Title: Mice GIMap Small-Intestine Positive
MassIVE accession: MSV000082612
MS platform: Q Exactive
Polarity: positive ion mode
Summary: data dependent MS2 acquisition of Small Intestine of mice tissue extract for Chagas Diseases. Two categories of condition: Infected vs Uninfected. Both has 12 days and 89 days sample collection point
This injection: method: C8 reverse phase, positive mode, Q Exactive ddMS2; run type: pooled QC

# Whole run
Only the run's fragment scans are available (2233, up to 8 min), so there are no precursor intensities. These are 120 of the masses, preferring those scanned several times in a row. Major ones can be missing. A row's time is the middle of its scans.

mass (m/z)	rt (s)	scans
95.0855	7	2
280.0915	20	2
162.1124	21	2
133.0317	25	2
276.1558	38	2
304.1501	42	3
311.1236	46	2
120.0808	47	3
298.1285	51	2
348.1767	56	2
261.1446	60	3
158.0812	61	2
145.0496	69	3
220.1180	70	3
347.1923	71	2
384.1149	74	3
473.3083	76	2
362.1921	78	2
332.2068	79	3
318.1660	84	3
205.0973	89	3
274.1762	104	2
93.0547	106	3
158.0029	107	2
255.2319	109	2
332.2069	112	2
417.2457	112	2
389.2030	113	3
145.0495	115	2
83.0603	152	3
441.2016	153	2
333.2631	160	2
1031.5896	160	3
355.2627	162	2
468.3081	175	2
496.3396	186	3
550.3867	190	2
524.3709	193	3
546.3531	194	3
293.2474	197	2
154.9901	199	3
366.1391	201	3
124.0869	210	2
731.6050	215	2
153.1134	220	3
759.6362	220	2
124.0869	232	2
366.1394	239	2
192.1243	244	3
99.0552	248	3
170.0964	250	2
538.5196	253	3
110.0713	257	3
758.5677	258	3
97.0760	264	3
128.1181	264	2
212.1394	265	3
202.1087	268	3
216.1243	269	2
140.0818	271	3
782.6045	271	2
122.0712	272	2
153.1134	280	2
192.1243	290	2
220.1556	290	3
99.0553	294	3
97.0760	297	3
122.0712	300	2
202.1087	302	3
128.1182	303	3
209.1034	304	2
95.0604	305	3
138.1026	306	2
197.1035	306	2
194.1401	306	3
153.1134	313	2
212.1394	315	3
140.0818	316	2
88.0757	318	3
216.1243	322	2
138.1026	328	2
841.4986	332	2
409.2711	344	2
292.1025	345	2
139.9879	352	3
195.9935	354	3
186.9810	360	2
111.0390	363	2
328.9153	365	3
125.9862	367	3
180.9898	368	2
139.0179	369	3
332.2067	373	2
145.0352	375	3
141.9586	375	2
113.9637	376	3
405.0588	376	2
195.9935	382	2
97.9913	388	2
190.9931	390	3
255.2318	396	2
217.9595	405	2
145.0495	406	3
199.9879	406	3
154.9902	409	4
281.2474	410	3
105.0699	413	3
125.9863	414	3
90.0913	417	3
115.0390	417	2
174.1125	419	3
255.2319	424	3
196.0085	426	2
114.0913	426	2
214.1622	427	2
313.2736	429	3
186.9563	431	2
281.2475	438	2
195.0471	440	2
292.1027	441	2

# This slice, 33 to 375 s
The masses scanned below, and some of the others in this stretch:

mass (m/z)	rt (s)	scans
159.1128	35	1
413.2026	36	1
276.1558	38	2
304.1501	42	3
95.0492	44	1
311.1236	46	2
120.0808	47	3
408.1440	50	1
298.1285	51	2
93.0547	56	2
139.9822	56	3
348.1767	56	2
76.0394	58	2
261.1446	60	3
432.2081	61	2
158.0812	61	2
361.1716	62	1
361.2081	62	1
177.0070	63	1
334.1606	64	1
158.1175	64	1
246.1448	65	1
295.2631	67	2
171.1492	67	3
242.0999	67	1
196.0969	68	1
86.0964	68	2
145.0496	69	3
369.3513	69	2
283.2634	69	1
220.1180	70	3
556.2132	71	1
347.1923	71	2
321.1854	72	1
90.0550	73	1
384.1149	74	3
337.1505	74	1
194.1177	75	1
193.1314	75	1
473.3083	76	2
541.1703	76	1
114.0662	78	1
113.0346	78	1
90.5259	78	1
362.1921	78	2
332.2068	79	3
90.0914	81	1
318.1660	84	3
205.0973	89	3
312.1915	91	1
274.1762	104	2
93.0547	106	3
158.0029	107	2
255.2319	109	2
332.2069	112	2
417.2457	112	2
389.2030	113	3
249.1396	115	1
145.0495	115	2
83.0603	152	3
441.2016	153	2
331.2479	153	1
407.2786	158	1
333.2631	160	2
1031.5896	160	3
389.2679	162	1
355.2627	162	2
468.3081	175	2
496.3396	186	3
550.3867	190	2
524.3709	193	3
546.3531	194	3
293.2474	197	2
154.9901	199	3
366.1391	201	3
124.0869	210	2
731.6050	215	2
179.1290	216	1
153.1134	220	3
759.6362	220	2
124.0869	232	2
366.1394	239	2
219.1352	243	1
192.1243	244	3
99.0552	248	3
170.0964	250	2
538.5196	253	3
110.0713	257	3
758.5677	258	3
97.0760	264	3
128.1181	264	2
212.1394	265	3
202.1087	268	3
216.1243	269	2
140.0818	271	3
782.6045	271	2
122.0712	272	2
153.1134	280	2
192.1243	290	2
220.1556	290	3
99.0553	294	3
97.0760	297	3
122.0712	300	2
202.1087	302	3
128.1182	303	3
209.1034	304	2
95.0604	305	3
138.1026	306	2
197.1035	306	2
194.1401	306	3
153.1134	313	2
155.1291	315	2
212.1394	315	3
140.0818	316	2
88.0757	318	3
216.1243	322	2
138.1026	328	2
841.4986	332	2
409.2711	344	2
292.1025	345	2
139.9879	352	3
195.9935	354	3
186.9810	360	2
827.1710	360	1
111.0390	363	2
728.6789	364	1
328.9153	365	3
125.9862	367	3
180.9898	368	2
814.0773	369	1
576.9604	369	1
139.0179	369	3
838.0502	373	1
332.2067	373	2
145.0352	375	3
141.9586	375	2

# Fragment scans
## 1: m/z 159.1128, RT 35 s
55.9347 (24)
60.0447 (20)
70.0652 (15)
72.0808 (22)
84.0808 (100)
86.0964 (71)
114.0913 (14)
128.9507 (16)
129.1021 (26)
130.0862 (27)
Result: Ion formula probably C7H15N2O2+.
Fragment ions: m/z 130.0862 C6H12NO2+ (loss of CH3N) | m/z 129.1021 C6H13N2O+ (loss of CH2O) | m/z 114.0913 C6H12NO+ (loss of CH3NO) | m/z 86.0964 C5H12N+ (loss of C2H3NO2) | m/z 84.0808 C5H10N+ (loss of C2H5NO2) | m/z 72.0808 C4H10N+ (loss of C3H5NO2) | m/z 70.0652 C4H8N+ (loss of C3H7NO2) | m/z 60.0447 C2H6NO+ (loss of C5H9NO)

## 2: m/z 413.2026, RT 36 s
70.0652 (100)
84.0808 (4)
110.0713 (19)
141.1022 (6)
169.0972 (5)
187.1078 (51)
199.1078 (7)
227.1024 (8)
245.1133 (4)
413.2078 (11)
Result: Likely formula C18H28N4O7 ([M+H]+, ion C18H29N4O7+). Class: Polypeptides.
Fragment ions: m/z 413.2078 C18H29N4O7+ (precursor) | m/z 245.1133 C10H17N2O5+ | m/z 227.1024 C10H15N2O4+ | m/z 199.1078 C9H15N2O3+ | m/z 187.1078 C8H15N2O3+ | m/z 169.0972 C8H13N2O2+ | m/z 141.1022 C7H13N2O+ | m/z 110.0713 C5H8N3+ | m/z 84.0808 C5H10N+ | m/z 70.0652 C4H8N+
Structure candidates for C18H28N4O7 [M+H]+, most likely first: 0.20 CC(NC(=O)C1CCCN1C(=O)C(CCC(=O)O)NC(=O)C1CCCN1)C(=O)O (in silico) | 0.80 other

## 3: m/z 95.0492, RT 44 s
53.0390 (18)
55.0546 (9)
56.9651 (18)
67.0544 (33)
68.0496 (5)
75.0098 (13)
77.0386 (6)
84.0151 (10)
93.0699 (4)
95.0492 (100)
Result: Composition C6H7O+; not identified further. Class: Phenols. May be an in-source fragment.
Fragment ions: m/z 95.0492 C6H7O+ (precursor) | m/z 77.0386 C6H5+ (loss of H2O) | m/z 67.0544 C5H7+ (loss of CO) | m/z 53.0390 C4H5+ (loss of C2H2O)

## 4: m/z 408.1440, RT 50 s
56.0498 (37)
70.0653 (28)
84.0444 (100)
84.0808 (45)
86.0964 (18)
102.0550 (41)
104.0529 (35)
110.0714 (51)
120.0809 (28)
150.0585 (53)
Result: Likely formula C15H25N3O8S ([M+H]+, ion C15H26N3O8S+).
Fragment ions: m/z 150.0585 C5H12NO2S+ | m/z 120.0809 C8H10N+ | m/z 110.0714 C5H8N3+ | m/z 104.0529 C4H10NS+ | m/z 102.0550 C4H8NO2+ | m/z 86.0964 C5H12N+ | m/z 84.0808 C5H10N+ | m/z 84.0444 C4H6NO+ | m/z 70.0653 C4H8N+ | m/z 56.0498 C3H6N+
Structure candidates for C15H25N3O8S [M+H]+, most likely first: 0.51 Glu-Glu-Met, CSCCC(NC(=O)C(CCC(=O)O)NC(=O)C(N)CCC(=O)O)C(=O)O | 0.49 other

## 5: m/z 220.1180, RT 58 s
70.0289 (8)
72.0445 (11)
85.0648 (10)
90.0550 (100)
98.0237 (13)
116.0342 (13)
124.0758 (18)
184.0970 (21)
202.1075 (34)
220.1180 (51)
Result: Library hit: pantothenic acid; C9H17NO5; [M+H]+; CC(C)(CO)C(O)C(=O)NCCC(=O)O. Compound class: Organic oxygen compounds > Organooxygen compounds.
Fragment ions: m/z 220.1180 C9H18NO5+ (precursor) | m/z 202.1075 C9H16NO4+ (loss of H2O) | m/z 184.0970 C9H14NO3+ (loss of 2 H2O) | m/z 124.0758 C7H10NO+ | m/z 116.0342 C4H6NO3+ | m/z 98.0237 C4H4NO2+ | m/z 90.0550 C3H8NO2+ | m/z 85.0648 C5H9O+ | m/z 72.0445 C3H6NO+ | m/z 70.0289 C3H4NO+

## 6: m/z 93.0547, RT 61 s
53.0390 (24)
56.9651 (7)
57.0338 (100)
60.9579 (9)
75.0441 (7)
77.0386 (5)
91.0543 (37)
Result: [M+H]+ of C3H8O3, probably Glycerol, OCC(O)CO. Class: Organooxygen compounds.
Fragment ions: m/z 75.0441 C3H7O2+ (loss of H2O) | m/z 57.0338 C3H5O+ (loss of 2 H2O)
Structure candidates for C3H8O3 [M+H]+, most likely first: 0.76 Glycerol, OCC(O)CO | 0.24 other

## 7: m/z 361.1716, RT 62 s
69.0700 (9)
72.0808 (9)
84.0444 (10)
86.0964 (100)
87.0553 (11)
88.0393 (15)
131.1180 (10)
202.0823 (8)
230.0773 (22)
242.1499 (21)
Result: Tentatively Asn-Asp-Ile, CCC(C)C(NC(=O)C(CC(=O)O)NC(=O)C(N)CC(N)=O)C(=O)O or a related isomer (C14H24N4O7, [M+H]+).
Fragment ions: m/z 242.1499 C11H20N3O3+ | m/z 230.0773 C8H12N3O5+ | m/z 202.0823 C7H12N3O4+ | m/z 131.1180 C6H15N2O+ | m/z 88.0393 C3H6NO2+ | m/z 87.0553 C3H7N2O+ | m/z 86.0964 C5H12N+ | m/z 84.0444 C4H6NO+ | m/z 72.0808 C4H10N+ | m/z 69.0700 C5H9+
Structure candidates for C14H24N4O7 [M+H]+, most likely first: 0.26 Asn-Asp-Ile, CCC(C)C(NC(=O)C(CC(=O)O)NC(=O)C(N)CC(N)=O)C(=O)O | 0.05 Asn-Asp-Leu, CC(C)CC(NC(=O)C(CC(=O)O)NC(=O)C(N)CC(N)=O)C(=O)O | 0.69 other

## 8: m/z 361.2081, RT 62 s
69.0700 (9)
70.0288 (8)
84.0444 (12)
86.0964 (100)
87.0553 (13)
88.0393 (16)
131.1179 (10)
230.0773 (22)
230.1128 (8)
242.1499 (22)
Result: Tentatively Ile-Gln-Thr, CCC(C)C(N)C(=O)NC(CCC(N)=O)C(=O)NC(C(=O)O)C(C)O or a related isomer (C15H28N4O6, [M+H]+).
Fragment ions: m/z 242.1499 C11H20N3O3+ | m/z 230.1128 C9H16N3O4+ | m/z 230.0773 C8H12N3O5+ | m/z 131.1179 C6H15N2O+ | m/z 88.0393 C3H6NO2+ | m/z 87.0553 C3H7N2O+ | m/z 86.0964 C5H12N+ | m/z 84.0444 C4H6NO+ | m/z 70.0288 C3H4NO+ | m/z 69.0700 C5H9+
Structure candidates for C15H28N4O6 [M+H]+, most likely first: 0.25 Ile-Gln-Thr, CCC(C)C(N)C(=O)NC(CCC(N)=O)C(=O)NC(C(=O)O)C(C)O | 0.07 Leu-Gln-Thr, CC(C)CC(N)C(=O)NC(CCC(N)=O)C(=O)NC(C(=O)O)C(C)O | 0.68 other

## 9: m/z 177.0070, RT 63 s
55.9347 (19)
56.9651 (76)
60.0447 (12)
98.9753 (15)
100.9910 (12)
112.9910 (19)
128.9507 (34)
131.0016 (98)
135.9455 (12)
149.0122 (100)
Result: Reads as inorganic or metal-containing ion.

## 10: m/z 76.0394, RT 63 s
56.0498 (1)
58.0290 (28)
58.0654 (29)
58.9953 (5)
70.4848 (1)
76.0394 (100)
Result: Likely formula C2H5NO2 ([M+H]+, ion C2H6NO2+).

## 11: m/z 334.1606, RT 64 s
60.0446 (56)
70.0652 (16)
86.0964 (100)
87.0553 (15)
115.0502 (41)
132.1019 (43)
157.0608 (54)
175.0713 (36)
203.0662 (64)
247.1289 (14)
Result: Tentatively Ser-Asp-Ile, CCC(C)C(NC(=O)C(CC(=O)O)NC(=O)C(N)CO)C(=O)O or a related isomer (C13H23N3O7, [M+H]+). Class: Polypeptides.
Fragment ions: m/z 247.1289 C10H19N2O5+ (loss of C3H5NO2) | m/z 203.0662 C7H11N2O5+ | m/z 175.0713 C6H11N2O4+ | m/z 157.0608 C6H9N2O3+ | m/z 132.1019 C6H14NO2+ | m/z 115.0502 C4H7N2O2+ | m/z 87.0553 C3H7N2O+ | m/z 86.0964 C5H12N+ | m/z 70.0652 C4H8N+ | m/z 60.0446 C2H6NO+
Structure candidates for C13H23N3O7 [M+H]+, most likely first: 0.28 Ser-Asp-Ile, CCC(C)C(NC(=O)C(CC(=O)O)NC(=O)C(N)CO)C(=O)O | 0.07 Ser-Asp-Leu, CC(C)CC(NC(=O)C(CC(=O)O)NC(=O)C(N)CO)C(=O)O | 0.65 other

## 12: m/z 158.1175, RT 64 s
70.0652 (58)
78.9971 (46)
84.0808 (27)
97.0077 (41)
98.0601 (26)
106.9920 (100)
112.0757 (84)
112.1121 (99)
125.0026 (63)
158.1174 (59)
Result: Composition C8H16NO2+; not identified further.
Fragment ions: m/z 158.1174 C8H16NO2+ (precursor) | m/z 112.1121 C7H14N+ (loss of CH2O2) | m/z 112.0757 C6H10NO+ (loss of C2H6O) | m/z 98.0601 C5H8NO+ (loss of C3H8O) | m/z 84.0808 C5H10N+ (loss of C3H6O2) | m/z 70.0652 C4H8N+ (loss of C4H8O2)

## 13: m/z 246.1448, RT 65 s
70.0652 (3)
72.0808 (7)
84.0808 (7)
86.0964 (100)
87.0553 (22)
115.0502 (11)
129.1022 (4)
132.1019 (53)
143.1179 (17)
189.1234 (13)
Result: Tentatively Gly-Gly-Leu, CC(C)CC(NC(=O)CNC(=O)CN)C(=O)O or a related isomer (C10H19N3O4, [M+H]+). Class: Carboxylic acids and derivatives.
Fragment ions: m/z 189.1234 C8H17N2O3+ (loss of C2H3NO) | m/z 143.1179 C7H15N2O+ | m/z 132.1019 C6H14NO2+ | m/z 129.1022 C6H13N2O+ | m/z 115.0502 C4H7N2O2+ | m/z 87.0553 C3H7N2O+ | m/z 86.0964 C5H12N+ | m/z 84.0808 C5H10N+ | m/z 72.0808 C4H10N+

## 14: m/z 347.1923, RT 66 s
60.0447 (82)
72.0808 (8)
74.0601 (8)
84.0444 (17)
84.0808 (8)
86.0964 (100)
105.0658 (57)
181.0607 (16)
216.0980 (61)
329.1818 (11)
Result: Tentatively Ser-Gln-Ile, CCC(C)C(NC(=O)C(CCC(N)=O)NC(=O)C(N)CO)C(=O)O or a related isomer (C14H26N4O6, [M+H]+). Class: Carboxylic acids and derivatives.
Fragment ions: m/z 329.1818 C14H25N4O5+ (loss of H2O) | m/z 216.0980 C8H14N3O4+ | m/z 181.0607 C8H9N2O3+ | m/z 105.0658 C3H9N2O2+ | m/z 86.0964 C5H12N+ | m/z 84.0808 C5H10N+ | m/z 84.0444 C4H6NO+ | m/z 74.0601 C3H8NO+ | m/z 72.0808 C4H10N+ | m/z 60.0447 C2H6NO+
Structure candidates for C14H26N4O6 [M+H]+, most likely first: 0.13 Ser-Gln-Ile, CCC(C)C(NC(=O)C(CCC(N)=O)NC(=O)C(N)CO)C(=O)O | 0.10 Ser-Gln-Leu, CC(C)CC(NC(=O)C(CCC(N)=O)NC(=O)C(N)CO)C(=O)O | 0.77 other

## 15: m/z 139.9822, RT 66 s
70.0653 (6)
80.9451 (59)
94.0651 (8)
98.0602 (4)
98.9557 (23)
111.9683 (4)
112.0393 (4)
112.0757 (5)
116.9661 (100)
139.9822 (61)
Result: Reads as inorganic or metal-containing ion.

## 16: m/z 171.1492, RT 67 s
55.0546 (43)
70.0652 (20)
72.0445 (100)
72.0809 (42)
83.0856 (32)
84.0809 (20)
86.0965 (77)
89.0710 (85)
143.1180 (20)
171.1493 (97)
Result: Likely formula C9H18N2O ([M+H]+, ion C9H19N2O+).
Fragment ions: m/z 171.1493 C9H19N2O+ (precursor) | m/z 143.1180 C7H15N2O+ (loss of C2H4) | m/z 89.0710 C3H9N2O+ (loss of C6H10) | m/z 86.0965 C5H12N+ (loss of C4H7NO) | m/z 84.0809 C5H10N+ (loss of C4H9NO) | m/z 83.0856 C6H11+ (loss of C3H8N2O) | m/z 72.0809 C4H10N+ (loss of C5H9NO) | m/z 72.0445 C3H6NO+ (loss of C6H13N) | m/z 70.0652 C4H8N+ | m/z 55.0546 C4H7+
Structure candidates for C9H18N2O [M+H]+, most likely first: 0.15 3-Cyclohexyl-1,1-dimethylurea, CN(C)C(=O)NC1CCCCC1 | 0.04 [(E)-hex-2-enyl] N,N-dimethylcarbamimidate, CCCC=CCOC(=N)N(C)C | 0.81 other

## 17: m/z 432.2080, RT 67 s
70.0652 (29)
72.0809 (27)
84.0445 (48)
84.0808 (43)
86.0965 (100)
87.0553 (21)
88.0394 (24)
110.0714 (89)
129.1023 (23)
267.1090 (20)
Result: Likely formula C17H29N5O8 ([M+H]+, ion C17H30N5O8+). This scan alone may not settle the call.
Fragment ions: m/z 267.1090 C11H15N4O4+ | m/z 129.1023 C6H13N2O+ | m/z 110.0714 C5H8N3+ | m/z 88.0394 C3H6NO2+ | m/z 87.0553 C3H7N2O+ | m/z 86.0965 C5H12N+ | m/z 84.0808 C5H10N+ | m/z 84.0445 C4H6NO+ | m/z 72.0809 C4H10N+ | m/z 70.0652 C4H8N+

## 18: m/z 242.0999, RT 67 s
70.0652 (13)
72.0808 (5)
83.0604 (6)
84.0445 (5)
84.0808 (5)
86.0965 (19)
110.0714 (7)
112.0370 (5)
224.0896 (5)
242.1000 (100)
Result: Appears at about the same time as scan 5, and together they fit one molecule, C9H17NO5, as [M+H]+ there and [M+Na]+ here. Tentatively pantothenic acid, CC(C)(CO)C(O)C(=O)NCCC(=O)O (C9H17NO5, [M+Na]+).
Fragment ions: m/z 242.1000 C9H17NNaO5+ (precursor) | m/z 224.0896 C9H15NNaO4+ (loss of H2O) | m/z 112.0370 C3H7NNaO2+ | m/z 86.0965 C5H12N+ | m/z 84.0808 C5H10N+ | m/z 84.0445 C4H6NO+ | m/z 72.0808 C4H10N+ | m/z 70.0652 C4H8N+
Structure candidates for C9H17NO5 [M+Na]+, most likely first: 0.66 pantothenic acid, CC(C)(CO)C(O)C(=O)NCCC(=O)O | 0.34 other

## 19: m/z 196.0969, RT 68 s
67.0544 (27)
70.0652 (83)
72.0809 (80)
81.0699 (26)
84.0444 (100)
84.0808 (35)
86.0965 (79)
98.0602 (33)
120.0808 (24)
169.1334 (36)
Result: Ion formula probably C10H14NO3+.
Fragment ions: m/z 120.0808 C8H10N+ (loss of C2H4O3) | m/z 98.0602 C5H8NO+ (loss of C5H6O2) | m/z 84.0808 C5H10N+ | m/z 84.0444 C4H6NO+ | m/z 81.0699 C6H9+ | m/z 72.0809 C4H10N+ | m/z 70.0652 C4H8N+ | m/z 67.0544 C5H7+
Structure candidates for C10H13NO3 [M+H]+, most likely first: 0.07 CC12C(=O)NC(=O)C1(C)C1CCC2O1 | 0.05 5-(6-methylcyclohex-3-en-1-yl)-1,3-oxazolidine-2,4-dione, CC1CC=CCC1C1OC(=O)NC1=O | 0.88 other

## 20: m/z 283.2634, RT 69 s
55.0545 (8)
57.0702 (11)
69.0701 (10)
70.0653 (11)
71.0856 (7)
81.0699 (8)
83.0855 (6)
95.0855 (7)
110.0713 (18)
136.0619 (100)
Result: Low-mass fragments fit 95.0855 C7H11+, 83.0855 C6H11+, 81.0699 C6H9+, 71.0856 C5H11+, 70.0653 C4H8N+, 69.0701 C5H9+, 57.0702 C4H9+, 55.0545 C4H7+. Formula: undetermined. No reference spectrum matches.

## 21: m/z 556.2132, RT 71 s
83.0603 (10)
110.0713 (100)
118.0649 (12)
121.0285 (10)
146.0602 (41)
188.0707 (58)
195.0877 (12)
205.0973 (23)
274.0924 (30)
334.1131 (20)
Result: Low-mass fragments fit 118.0649 C8H8N+, 110.0713 C5H8N3+, 83.0603 C4H7N2+. Commonly read as 110.0713 (histidine immonium), though other structures fit. Formula: undetermined. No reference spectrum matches.

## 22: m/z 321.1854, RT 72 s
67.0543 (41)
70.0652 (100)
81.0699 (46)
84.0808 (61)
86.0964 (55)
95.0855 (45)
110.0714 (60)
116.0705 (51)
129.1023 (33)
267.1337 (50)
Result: Low-mass fragments fit 129.1023 C6H13N2O+, 116.0705 C5H10NO2+, 110.0714 C5H8N3+, 95.0855 C7H11+, 86.0964 C5H12N+, 84.0808 C5H10N+, 81.0699 C6H9+, 70.0652 C4H8N+, 67.0543 C5H7+. Commonly read as 110.0714 (histidine immonium), 86.0964 (leucine or isoleucine immonium), 84.0808 (lysine or pipecolate immonium), though other structures fit. Formula: undetermined. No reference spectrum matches.

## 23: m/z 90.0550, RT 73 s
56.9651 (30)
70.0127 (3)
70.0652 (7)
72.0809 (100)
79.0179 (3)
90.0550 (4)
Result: Composition C3H8NO2+; not identified further. May be an in-source fragment. Much of the strong signal is not assigned to this ion.

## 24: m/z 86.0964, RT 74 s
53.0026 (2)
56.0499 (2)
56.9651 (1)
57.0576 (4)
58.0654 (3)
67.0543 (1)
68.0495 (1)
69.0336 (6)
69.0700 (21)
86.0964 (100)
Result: Likely formula C5H11N ([M+H]+, ion C5H12N+).
Fragment ions: m/z 86.0964 C5H12N+ (precursor) | m/z 69.0700 C5H9+ (loss of NH3) | m/z 58.0654 C3H8N+ (loss of C2H4) | m/z 56.0499 C3H6N+ (loss of C2H6)

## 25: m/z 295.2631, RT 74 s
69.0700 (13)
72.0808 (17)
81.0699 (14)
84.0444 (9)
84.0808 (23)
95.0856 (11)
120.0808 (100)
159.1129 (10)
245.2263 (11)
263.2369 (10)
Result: Low-mass fragments fit 95.0856 C7H11+, 84.0808 C5H10N+, 84.0444 C4H6NO+, 81.0699 C6H9+, 72.0808 C4H10N+, 69.0700 C5H9+. Commonly read as 84.0808 (lysine or pipecolate immonium), though other structures fit. Formula: undetermined. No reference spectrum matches.

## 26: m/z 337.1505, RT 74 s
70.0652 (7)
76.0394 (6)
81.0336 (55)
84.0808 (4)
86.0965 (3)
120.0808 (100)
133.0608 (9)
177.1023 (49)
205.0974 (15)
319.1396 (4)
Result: Tentatively NCC(=O)NC(Cc1ccccc1)C(=O)NCC(=O)NCC(=O)O or a related isomer (C15H20N4O5, [M+H]+). Class: Polypeptides.
Fragment ions: m/z 319.1396 C15H19N4O4+ (loss of H2O) | m/z 205.0974 C11H13N2O2+ | m/z 177.1023 C10H13N2O+ | m/z 133.0608 C4H9N2O3+ | m/z 120.0808 C8H10N+ | m/z 84.0808 C5H10N+ | m/z 81.0336 C5H5O+ | m/z 76.0394 C2H6NO2+ | m/z 70.0652 C4H8N+

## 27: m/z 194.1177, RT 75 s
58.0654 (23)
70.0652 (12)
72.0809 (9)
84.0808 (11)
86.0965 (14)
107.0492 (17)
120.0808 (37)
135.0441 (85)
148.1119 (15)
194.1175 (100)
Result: Likely formula C11H15NO2 ([M+H]+, ion C11H16NO2+).
Fragment ions: m/z 194.1175 C11H16NO2+ (precursor) | m/z 148.1119 C10H14N+ (loss of CH2O2) | m/z 135.0441 C8H7O2+ (loss of C3H9N) | m/z 120.0808 C8H10N+ (loss of C3H6O2) | m/z 107.0492 C7H7O+ (loss of C4H9NO) | m/z 86.0965 C5H12N+ | m/z 84.0808 C5H10N+ | m/z 72.0809 C4H10N+ | m/z 70.0652 C4H8N+ | m/z 58.0654 C3H8N+

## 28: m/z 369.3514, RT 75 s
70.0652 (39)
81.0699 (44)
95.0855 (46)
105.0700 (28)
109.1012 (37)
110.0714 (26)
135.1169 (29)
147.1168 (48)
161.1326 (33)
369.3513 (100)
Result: Low-mass fragments fit 161.1326 C12H17+, 147.1168 C11H15+, 135.1169 C10H15+, 110.0714 C5H8N3+, 109.1012 C8H13+, 105.0700 C8H9+, 95.0855 C7H11+, 81.0699 C6H9+, 70.0652 C4H8N+. Commonly read as 110.0714 (histidine immonium), 70.0652 (proline immonium), though other structures fit. Formula: undetermined. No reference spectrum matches.

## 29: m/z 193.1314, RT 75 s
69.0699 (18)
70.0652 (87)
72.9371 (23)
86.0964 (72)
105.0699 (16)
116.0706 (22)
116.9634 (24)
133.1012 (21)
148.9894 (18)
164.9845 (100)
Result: Likely formula C9H18N2O ([M+Na]+, ion C9H18N2NaO+). This ion alone may not settle the call.
Fragment ions: m/z 105.0699 C8H9+ | m/z 86.0964 C5H12N+ | m/z 70.0652 C4H8N+ | m/z 69.0699 C5H9+

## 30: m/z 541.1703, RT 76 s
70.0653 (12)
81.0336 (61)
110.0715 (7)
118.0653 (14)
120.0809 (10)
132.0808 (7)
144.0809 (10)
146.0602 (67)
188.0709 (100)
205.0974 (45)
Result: Low-mass fragments fit 144.0809 C10H10N+, 132.0808 C9H10N+, 120.0809 C8H10N+, 118.0653 C8H8N+, 110.0715 C5H8N3+, 81.0336 C5H5O+, 70.0653 C4H8N+. Formula: undetermined. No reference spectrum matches.

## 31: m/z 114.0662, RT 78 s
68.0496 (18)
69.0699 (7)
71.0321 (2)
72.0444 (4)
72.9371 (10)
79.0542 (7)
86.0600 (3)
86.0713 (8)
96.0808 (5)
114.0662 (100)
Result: Composition C4H8N3O+; not identified further.

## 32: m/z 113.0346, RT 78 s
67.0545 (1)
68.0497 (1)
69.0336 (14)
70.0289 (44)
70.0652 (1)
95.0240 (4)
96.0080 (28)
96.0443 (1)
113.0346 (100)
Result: Tentatively Uracil, O=c1cc[nH]c(=O)[nH]1 or a related isomer (C4H4N2O2, [M+H]+). Class: Diazines.
Fragment ions: m/z 113.0346 C4H5N2O2+ (precursor) | m/z 96.0080 C4H2NO2+ (loss of NH3) | m/z 95.0240 C4H3N2O+ (loss of H2O) | m/z 70.0289 C3H4NO+ (loss of HNCO)
Structure candidates for C4H4N2O2 [M+H]+, most likely first: 0.40 Uracil, O=c1cc[nH]c(=O)[nH]1 | 0.60 other

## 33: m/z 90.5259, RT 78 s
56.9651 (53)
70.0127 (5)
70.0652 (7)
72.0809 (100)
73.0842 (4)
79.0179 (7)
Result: Formula: undetermined. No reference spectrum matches.

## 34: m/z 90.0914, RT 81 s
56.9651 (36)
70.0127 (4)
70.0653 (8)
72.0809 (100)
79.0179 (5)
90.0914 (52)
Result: Tentatively Dimethylethanolamine, CN(C)CCO or a related isomer (C4H11NO, [M+H]+).
Fragment ions: m/z 90.0914 C4H12NO+ (precursor) | m/z 72.0809 C4H10N+ (loss of H2O)
Structure candidates for C4H11NO [M+H]+, most likely first: 0.49 Dimethylethanolamine, CN(C)CCO | 0.51 other

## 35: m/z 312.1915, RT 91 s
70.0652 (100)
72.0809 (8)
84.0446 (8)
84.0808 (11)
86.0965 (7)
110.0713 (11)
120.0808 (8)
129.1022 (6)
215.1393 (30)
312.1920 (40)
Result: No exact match. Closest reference: prolylprolyllysine, NCCCCC(NC(=O)C1CCCN1C(=O)C1CCCN1)C(=O)O ([M+H]+ 341.2183), shifted by -29.0265 (-CH3N). That gives C15H25N3O4 ([M+H]+). The link is tentative.
Fragment ions: m/z 312.1920 C15H26N3O4+ (precursor) | m/z 215.1393 C10H19N2O3+ (loss of C5H7NO) | m/z 129.1022 C6H13N2O+ | m/z 120.0808 C8H10N+ | m/z 110.0713 C5H8N3+ | m/z 86.0965 C5H12N+ | m/z 84.0808 C5H10N+ | m/z 84.0446 C4H6NO+ | m/z 72.0809 C4H10N+ | m/z 70.0652 C4H8N+

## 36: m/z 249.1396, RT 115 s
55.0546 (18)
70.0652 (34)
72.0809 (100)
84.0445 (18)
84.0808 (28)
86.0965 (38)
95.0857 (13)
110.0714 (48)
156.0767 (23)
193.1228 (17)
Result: Low-mass fragments fit 95.0857 C7H11+, 86.0965 C5H12N+, 84.0808 C5H10N+, 84.0445 C4H6NO+, 72.0809 C4H10N+, 70.0652 C4H8N+, 55.0546 C4H7+. Commonly read as 86.0965 (leucine or isoleucine immonium), 84.0808 (lysine or pipecolate immonium), 84.0445 (glutamate or glutamine fragment), though other structures fit. Formula: undetermined. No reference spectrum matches.

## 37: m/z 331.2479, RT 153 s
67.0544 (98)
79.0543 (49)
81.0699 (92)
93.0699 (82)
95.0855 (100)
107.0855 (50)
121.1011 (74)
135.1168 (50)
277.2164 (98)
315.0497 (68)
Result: Likely formula C18H34O5 ([M+H]+, ion C18H35O5+).
Fragment ions: m/z 277.2164 C18H29O2+ (loss of 3 H2O) | m/z 135.1168 C10H15+ | m/z 121.1011 C9H13+ | m/z 107.0855 C8H11+ | m/z 95.0855 C7H11+ | m/z 93.0699 C7H9+ | m/z 81.0699 C6H9+ | m/z 79.0543 C6H7+ | m/z 67.0544 C5H7+
Structure candidates for C18H34O5 [M+H]+, most likely first: 0.06 9-hydroxy-9-(4-hydroxy-5-pentyloxolan-2-yl)nonanoic acid, CCCCCC1OC(C(O)CCCCCCCC(=O)O)CC1O | 0.94 other

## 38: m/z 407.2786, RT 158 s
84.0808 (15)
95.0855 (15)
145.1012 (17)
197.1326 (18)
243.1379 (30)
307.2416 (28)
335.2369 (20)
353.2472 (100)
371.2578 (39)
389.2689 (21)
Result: Putatively 3-alpha-7-beta-12-keto (C24H38O5, [M+H]+): CC(CCC(=O)O)C1CCC2C3C(O)CC4CC(O)CCC4(C)C3CC(=O)C12C. (Lipids and lipid-like molecules > Steroids and steroid derivatives).
Fragment ions: m/z 389.2689 C24H37O4+ (loss of H2O) | m/z 371.2578 C24H35O3+ (loss of 2 H2O) | m/z 353.2472 C24H33O2+ (loss of 3 H2O) | m/z 335.2369 C24H31O+ | m/z 307.2416 C23H31+ | m/z 197.1326 C15H17+ | m/z 145.1012 C11H13+ | m/z 95.0855 C7H11+

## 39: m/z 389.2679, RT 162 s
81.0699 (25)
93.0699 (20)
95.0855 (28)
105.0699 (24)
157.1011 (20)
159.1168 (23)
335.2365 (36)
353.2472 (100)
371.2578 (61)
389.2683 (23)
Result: Elutes with scan 38, and together they fit one molecule, C24H38O5, as [M+H]+ there and [M+H-H2O]+ here. The ion is then C24H37O4+.
Fragment ions: m/z 389.2683 C24H37O4+ (precursor) | m/z 371.2578 C24H35O3+ (loss of H2O) | m/z 353.2472 C24H33O2+ (loss of 2 H2O) | m/z 335.2365 C24H31O+ (loss of 3 H2O) | m/z 159.1168 C12H15+ | m/z 157.1011 C12H13+ | m/z 105.0699 C8H9+ | m/z 95.0855 C7H11+ | m/z 93.0699 C7H9+ | m/z 81.0699 C6H9+

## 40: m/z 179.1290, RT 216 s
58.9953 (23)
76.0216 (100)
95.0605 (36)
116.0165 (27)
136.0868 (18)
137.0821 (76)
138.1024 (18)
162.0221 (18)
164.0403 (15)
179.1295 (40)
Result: Composition C9H15N4+; not identified further.

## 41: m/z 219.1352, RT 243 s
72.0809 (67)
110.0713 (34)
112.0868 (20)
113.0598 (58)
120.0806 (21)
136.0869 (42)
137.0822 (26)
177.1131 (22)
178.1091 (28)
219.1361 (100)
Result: Composition C10H15N6+; not identified further. This ion alone may not settle the call.
Fragment ions: m/z 219.1361 C10H15N6+ (precursor) | m/z 178.1091 C8H12N5+ (loss of C2H3N) | m/z 137.0822 C6H9N4+ (loss of C4H6N2) | m/z 136.0869 C7H10N3+ (loss of C3H5N3) | m/z 112.0868 C5H10N3+ | m/z 110.0713 C5H8N3+ | m/z 72.0809 C4H10N+

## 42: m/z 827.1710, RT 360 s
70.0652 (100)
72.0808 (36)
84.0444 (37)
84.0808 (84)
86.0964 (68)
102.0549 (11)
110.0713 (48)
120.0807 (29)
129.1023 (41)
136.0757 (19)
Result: Low-mass fragments fit 136.0757 C8H10NO+, 129.1023 C6H13N2O+, 120.0807 C8H10N+, 110.0713 C5H8N3+, 102.0549 C4H8NO2+, 86.0964 C5H12N+, 84.0808 C5H10N+, 84.0444 C4H6NO+, 72.0808 C4H10N+, 70.0652 C4H8N+. Commonly read as 136.0757 (tyrosine immonium), 120.0807 (phenylalanine immonium), 110.0713 (histidine immonium), though other structures fit. Formula: undetermined. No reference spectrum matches.

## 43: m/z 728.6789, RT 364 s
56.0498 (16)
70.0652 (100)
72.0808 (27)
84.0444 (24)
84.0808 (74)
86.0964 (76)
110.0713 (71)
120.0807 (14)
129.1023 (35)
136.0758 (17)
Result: Low-mass fragments fit 136.0758 C8H10NO+, 129.1023 C6H13N2O+, 120.0807 C8H10N+, 110.0713 C5H8N3+, 86.0964 C5H12N+, 84.0808 C5H10N+, 84.0444 C4H6NO+, 72.0808 C4H10N+, 70.0652 C4H8N+, 56.0498 C3H6N+. Commonly read as 136.0758 (tyrosine immonium), 110.0713 (histidine immonium), 86.0964 (leucine or isoleucine immonium), though other structures fit. Formula: undetermined. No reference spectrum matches.

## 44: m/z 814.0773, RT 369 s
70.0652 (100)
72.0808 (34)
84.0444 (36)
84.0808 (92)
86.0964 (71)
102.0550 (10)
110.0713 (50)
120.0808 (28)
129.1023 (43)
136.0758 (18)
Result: Low-mass fragments fit 136.0758 C8H10NO+, 129.1023 C6H13N2O+, 120.0808 C8H10N+, 110.0713 C5H8N3+, 102.0550 C4H8NO2+, 86.0964 C5H12N+, 84.0808 C5H10N+, 84.0444 C4H6NO+, 72.0808 C4H10N+, 70.0652 C4H8N+. Commonly read as 136.0758 (tyrosine immonium), 120.0808 (phenylalanine immonium), 110.0713 (histidine immonium), though other structures fit. Formula: undetermined. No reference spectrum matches.

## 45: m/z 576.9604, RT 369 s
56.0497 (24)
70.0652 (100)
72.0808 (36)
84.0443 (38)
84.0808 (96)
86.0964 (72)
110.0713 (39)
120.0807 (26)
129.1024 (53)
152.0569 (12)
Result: Low-mass fragments fit 129.1024 C6H13N2O+, 120.0807 C8H10N+, 110.0713 C5H8N3+, 86.0964 C5H12N+, 84.0808 C5H10N+, 84.0443 C4H6NO+, 72.0808 C4H10N+, 70.0652 C4H8N+, 56.0497 C3H6N+. Commonly read as 120.0807 (phenylalanine immonium), 110.0713 (histidine immonium), 86.0964 (leucine or isoleucine immonium), though other structures fit. Formula: undetermined. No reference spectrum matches.

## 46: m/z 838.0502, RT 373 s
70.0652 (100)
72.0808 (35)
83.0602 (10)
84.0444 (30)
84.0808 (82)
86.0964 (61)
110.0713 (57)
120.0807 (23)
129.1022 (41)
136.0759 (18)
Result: Low-mass fragments fit 136.0759 C8H10NO+, 129.1022 C6H13N2O+, 120.0807 C8H10N+, 110.0713 C5H8N3+, 86.0964 C5H12N+, 84.0808 C5H10N+, 84.0444 C4H6NO+, 83.0602 C4H7N2+, 72.0808 C4H10N+, 70.0652 C4H8N+. Commonly read as 136.0759 (tyrosine immonium), 120.0807 (phenylalanine immonium), 110.0713 (histidine immonium), though other structures fit. Formula: undetermined. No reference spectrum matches.

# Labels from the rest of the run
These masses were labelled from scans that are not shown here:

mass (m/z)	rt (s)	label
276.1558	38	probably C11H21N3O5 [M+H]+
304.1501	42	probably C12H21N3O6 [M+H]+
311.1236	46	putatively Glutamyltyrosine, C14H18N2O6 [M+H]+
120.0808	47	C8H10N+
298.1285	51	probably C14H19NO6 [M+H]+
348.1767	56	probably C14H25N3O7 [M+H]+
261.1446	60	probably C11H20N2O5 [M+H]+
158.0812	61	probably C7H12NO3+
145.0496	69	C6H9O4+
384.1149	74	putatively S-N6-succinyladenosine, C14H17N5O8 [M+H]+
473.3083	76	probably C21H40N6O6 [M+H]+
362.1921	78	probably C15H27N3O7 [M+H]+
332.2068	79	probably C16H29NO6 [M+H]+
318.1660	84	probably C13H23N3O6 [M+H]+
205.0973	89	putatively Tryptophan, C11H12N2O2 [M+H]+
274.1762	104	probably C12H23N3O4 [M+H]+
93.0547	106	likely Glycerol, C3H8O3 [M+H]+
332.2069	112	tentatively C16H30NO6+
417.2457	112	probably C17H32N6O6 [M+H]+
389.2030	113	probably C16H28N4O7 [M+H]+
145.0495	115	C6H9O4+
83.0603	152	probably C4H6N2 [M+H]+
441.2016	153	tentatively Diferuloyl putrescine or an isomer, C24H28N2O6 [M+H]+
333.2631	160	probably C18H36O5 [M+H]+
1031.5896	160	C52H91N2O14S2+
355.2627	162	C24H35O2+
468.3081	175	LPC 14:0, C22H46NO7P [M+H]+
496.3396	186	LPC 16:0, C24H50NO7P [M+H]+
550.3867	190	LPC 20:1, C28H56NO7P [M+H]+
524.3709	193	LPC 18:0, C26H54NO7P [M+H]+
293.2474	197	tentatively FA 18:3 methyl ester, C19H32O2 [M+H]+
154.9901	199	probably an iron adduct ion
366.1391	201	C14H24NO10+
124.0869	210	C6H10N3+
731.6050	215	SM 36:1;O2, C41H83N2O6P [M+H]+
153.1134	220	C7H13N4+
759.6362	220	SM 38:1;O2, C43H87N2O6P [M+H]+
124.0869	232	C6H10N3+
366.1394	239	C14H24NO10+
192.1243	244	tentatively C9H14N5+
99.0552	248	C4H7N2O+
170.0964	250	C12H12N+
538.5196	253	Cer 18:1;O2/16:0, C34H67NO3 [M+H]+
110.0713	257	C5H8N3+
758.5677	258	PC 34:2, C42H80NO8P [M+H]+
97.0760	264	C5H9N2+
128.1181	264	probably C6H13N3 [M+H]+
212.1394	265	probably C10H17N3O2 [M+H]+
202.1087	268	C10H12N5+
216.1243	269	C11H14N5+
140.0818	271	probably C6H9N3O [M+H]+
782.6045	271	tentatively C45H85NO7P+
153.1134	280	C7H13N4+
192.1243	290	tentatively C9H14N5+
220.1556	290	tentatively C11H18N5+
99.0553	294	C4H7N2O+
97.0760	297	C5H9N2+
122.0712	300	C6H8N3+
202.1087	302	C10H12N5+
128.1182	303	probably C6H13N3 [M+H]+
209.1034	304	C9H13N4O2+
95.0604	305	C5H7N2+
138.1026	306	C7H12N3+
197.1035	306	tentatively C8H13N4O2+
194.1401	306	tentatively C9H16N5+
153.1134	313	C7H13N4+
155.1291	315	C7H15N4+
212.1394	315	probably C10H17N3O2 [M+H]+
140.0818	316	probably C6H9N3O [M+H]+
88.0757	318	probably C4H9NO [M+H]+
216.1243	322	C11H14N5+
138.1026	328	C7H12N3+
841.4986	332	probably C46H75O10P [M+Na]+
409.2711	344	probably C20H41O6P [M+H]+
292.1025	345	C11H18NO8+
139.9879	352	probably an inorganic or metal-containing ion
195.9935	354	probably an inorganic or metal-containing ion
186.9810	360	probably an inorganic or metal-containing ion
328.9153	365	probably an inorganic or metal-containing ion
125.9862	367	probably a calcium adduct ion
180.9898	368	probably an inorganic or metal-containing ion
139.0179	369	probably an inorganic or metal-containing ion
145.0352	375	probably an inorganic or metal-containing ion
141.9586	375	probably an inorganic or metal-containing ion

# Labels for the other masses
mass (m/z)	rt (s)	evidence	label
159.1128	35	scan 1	tentatively C7H15N2O2+
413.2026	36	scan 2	probably C18H28N4O7 [M+H]+
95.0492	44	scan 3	C6H7O+
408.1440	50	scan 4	probably C15H25N3O8S [M+H]+
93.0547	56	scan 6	likely Glycerol, C3H8O3 [M+H]+
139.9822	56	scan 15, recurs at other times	probably an inorganic or metal-containing ion (perhaps background, or a peak's tail)
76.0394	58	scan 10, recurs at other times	probably C2H5NO2 [M+H]+ (perhaps background, or a peak's tail)
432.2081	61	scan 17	probably C17H29N5O8 [M+H]+
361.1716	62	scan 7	tentatively Asn-Asp-Ile or an isomer, C14H24N4O7 [M+H]+
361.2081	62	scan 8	tentatively Ile-Gln-Thr or an isomer, C15H28N4O6 [M+H]+
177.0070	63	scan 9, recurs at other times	probably an inorganic or metal-containing ion (perhaps background, or a peak's tail)
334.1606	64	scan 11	tentatively Ser-Asp-Ile or an isomer, C13H23N3O7 [M+H]+
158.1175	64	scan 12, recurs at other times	C8H16NO2+ (perhaps background, or a peak's tail)
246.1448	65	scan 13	tentatively Gly-Gly-Leu or an isomer, C10H19N3O4 [M+H]+
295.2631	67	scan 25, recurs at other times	not assigned (perhaps background, or a peak's tail)
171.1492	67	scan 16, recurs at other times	probably C9H18N2O [M+H]+ (perhaps background, or a peak's tail)
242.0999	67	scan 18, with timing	probably [M+Na]+ of the molecule that gives 220.1180 (putatively pantothenic acid)
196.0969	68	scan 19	tentatively C10H14NO3+
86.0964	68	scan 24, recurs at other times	probably C5H11N [M+H]+ (perhaps background, or a peak's tail)
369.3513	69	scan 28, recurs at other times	not assigned (perhaps background, or a peak's tail)
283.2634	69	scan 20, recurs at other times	not assigned (perhaps background, or a peak's tail)
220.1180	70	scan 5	putatively pantothenic acid, C9H17NO5 [M+H]+
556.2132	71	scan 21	not assigned
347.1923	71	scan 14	tentatively Ser-Gln-Ile or an isomer, C14H26N4O6 [M+H]+
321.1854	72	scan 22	not assigned
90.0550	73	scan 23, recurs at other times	probably C3H8NO2+ (the spectrum may be mixed) (perhaps background, or a peak's tail)
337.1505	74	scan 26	tentatively NCC(=O)NC(Cc1ccccc1)C(=O)NCC(=O)NCC(=O)O or an isomer, C15H20N4O5 [M+H]+
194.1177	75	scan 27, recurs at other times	probably C11H15NO2 [M+H]+ (perhaps background, or a peak's tail)
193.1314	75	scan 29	probably C9H18N2O [M+Na]+
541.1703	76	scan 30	not assigned
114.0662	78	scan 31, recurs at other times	probably C4H8N3O+ (perhaps background, or a peak's tail)
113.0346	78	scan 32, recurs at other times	tentatively Uracil or an isomer, C4H4N2O2 [M+H]+ (perhaps background, or a peak's tail)
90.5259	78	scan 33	not assigned
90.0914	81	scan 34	tentatively Dimethylethanolamine or an isomer, C4H11NO [M+H]+
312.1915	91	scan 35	probably C15H25N3O4 [M+H]+
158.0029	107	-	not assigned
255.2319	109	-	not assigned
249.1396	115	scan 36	not assigned
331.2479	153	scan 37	probably C18H34O5 [M+H]+
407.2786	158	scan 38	putatively 3-alpha-7-beta-12-keto, C24H38O5 [M+H]+
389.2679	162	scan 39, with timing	probably [M+H-H2O]+ of the molecule that gives 407.2786 (putatively 3-alpha-7-beta-12-keto)
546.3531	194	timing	probably [M+Na]+ of the molecule that gives 524.3709 (LPC 18:0)
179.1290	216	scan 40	probably C9H15N4+
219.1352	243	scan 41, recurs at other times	probably C10H15N6+ (perhaps background, or a peak's tail)
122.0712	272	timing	probably [M+H-H2O]+ of the molecule that gives 140.0818 (C6H9N3O)
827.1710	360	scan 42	not assigned
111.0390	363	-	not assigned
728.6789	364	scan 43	not assigned
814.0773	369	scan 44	not assigned
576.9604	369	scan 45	not assigned
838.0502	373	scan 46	not assigned
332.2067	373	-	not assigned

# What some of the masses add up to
- At 70 s, 2 masses probably come from one molecule, putatively pantothenic acid (C9H17NO5): 220.1180 [M+H]+ and 242.0999 [M+Na]+.
- At 158 s, 2 masses probably come from one molecule, putatively 3-alpha-7-beta-12-keto (C24H38O5): 407.2786 [M+H]+ and 389.2679 [M+H-H2O]+.
- At 193 s, 2 masses probably come from one molecule, LPC 18:0 (C26H54NO7P): 524.3709 [M+H]+ and 546.3531 [M+Na]+.
- At 271 s, 2 masses probably come from one molecule, C6H9N3O: 140.0818 [M+H]+ and 122.0712 [M+H-H2O]+.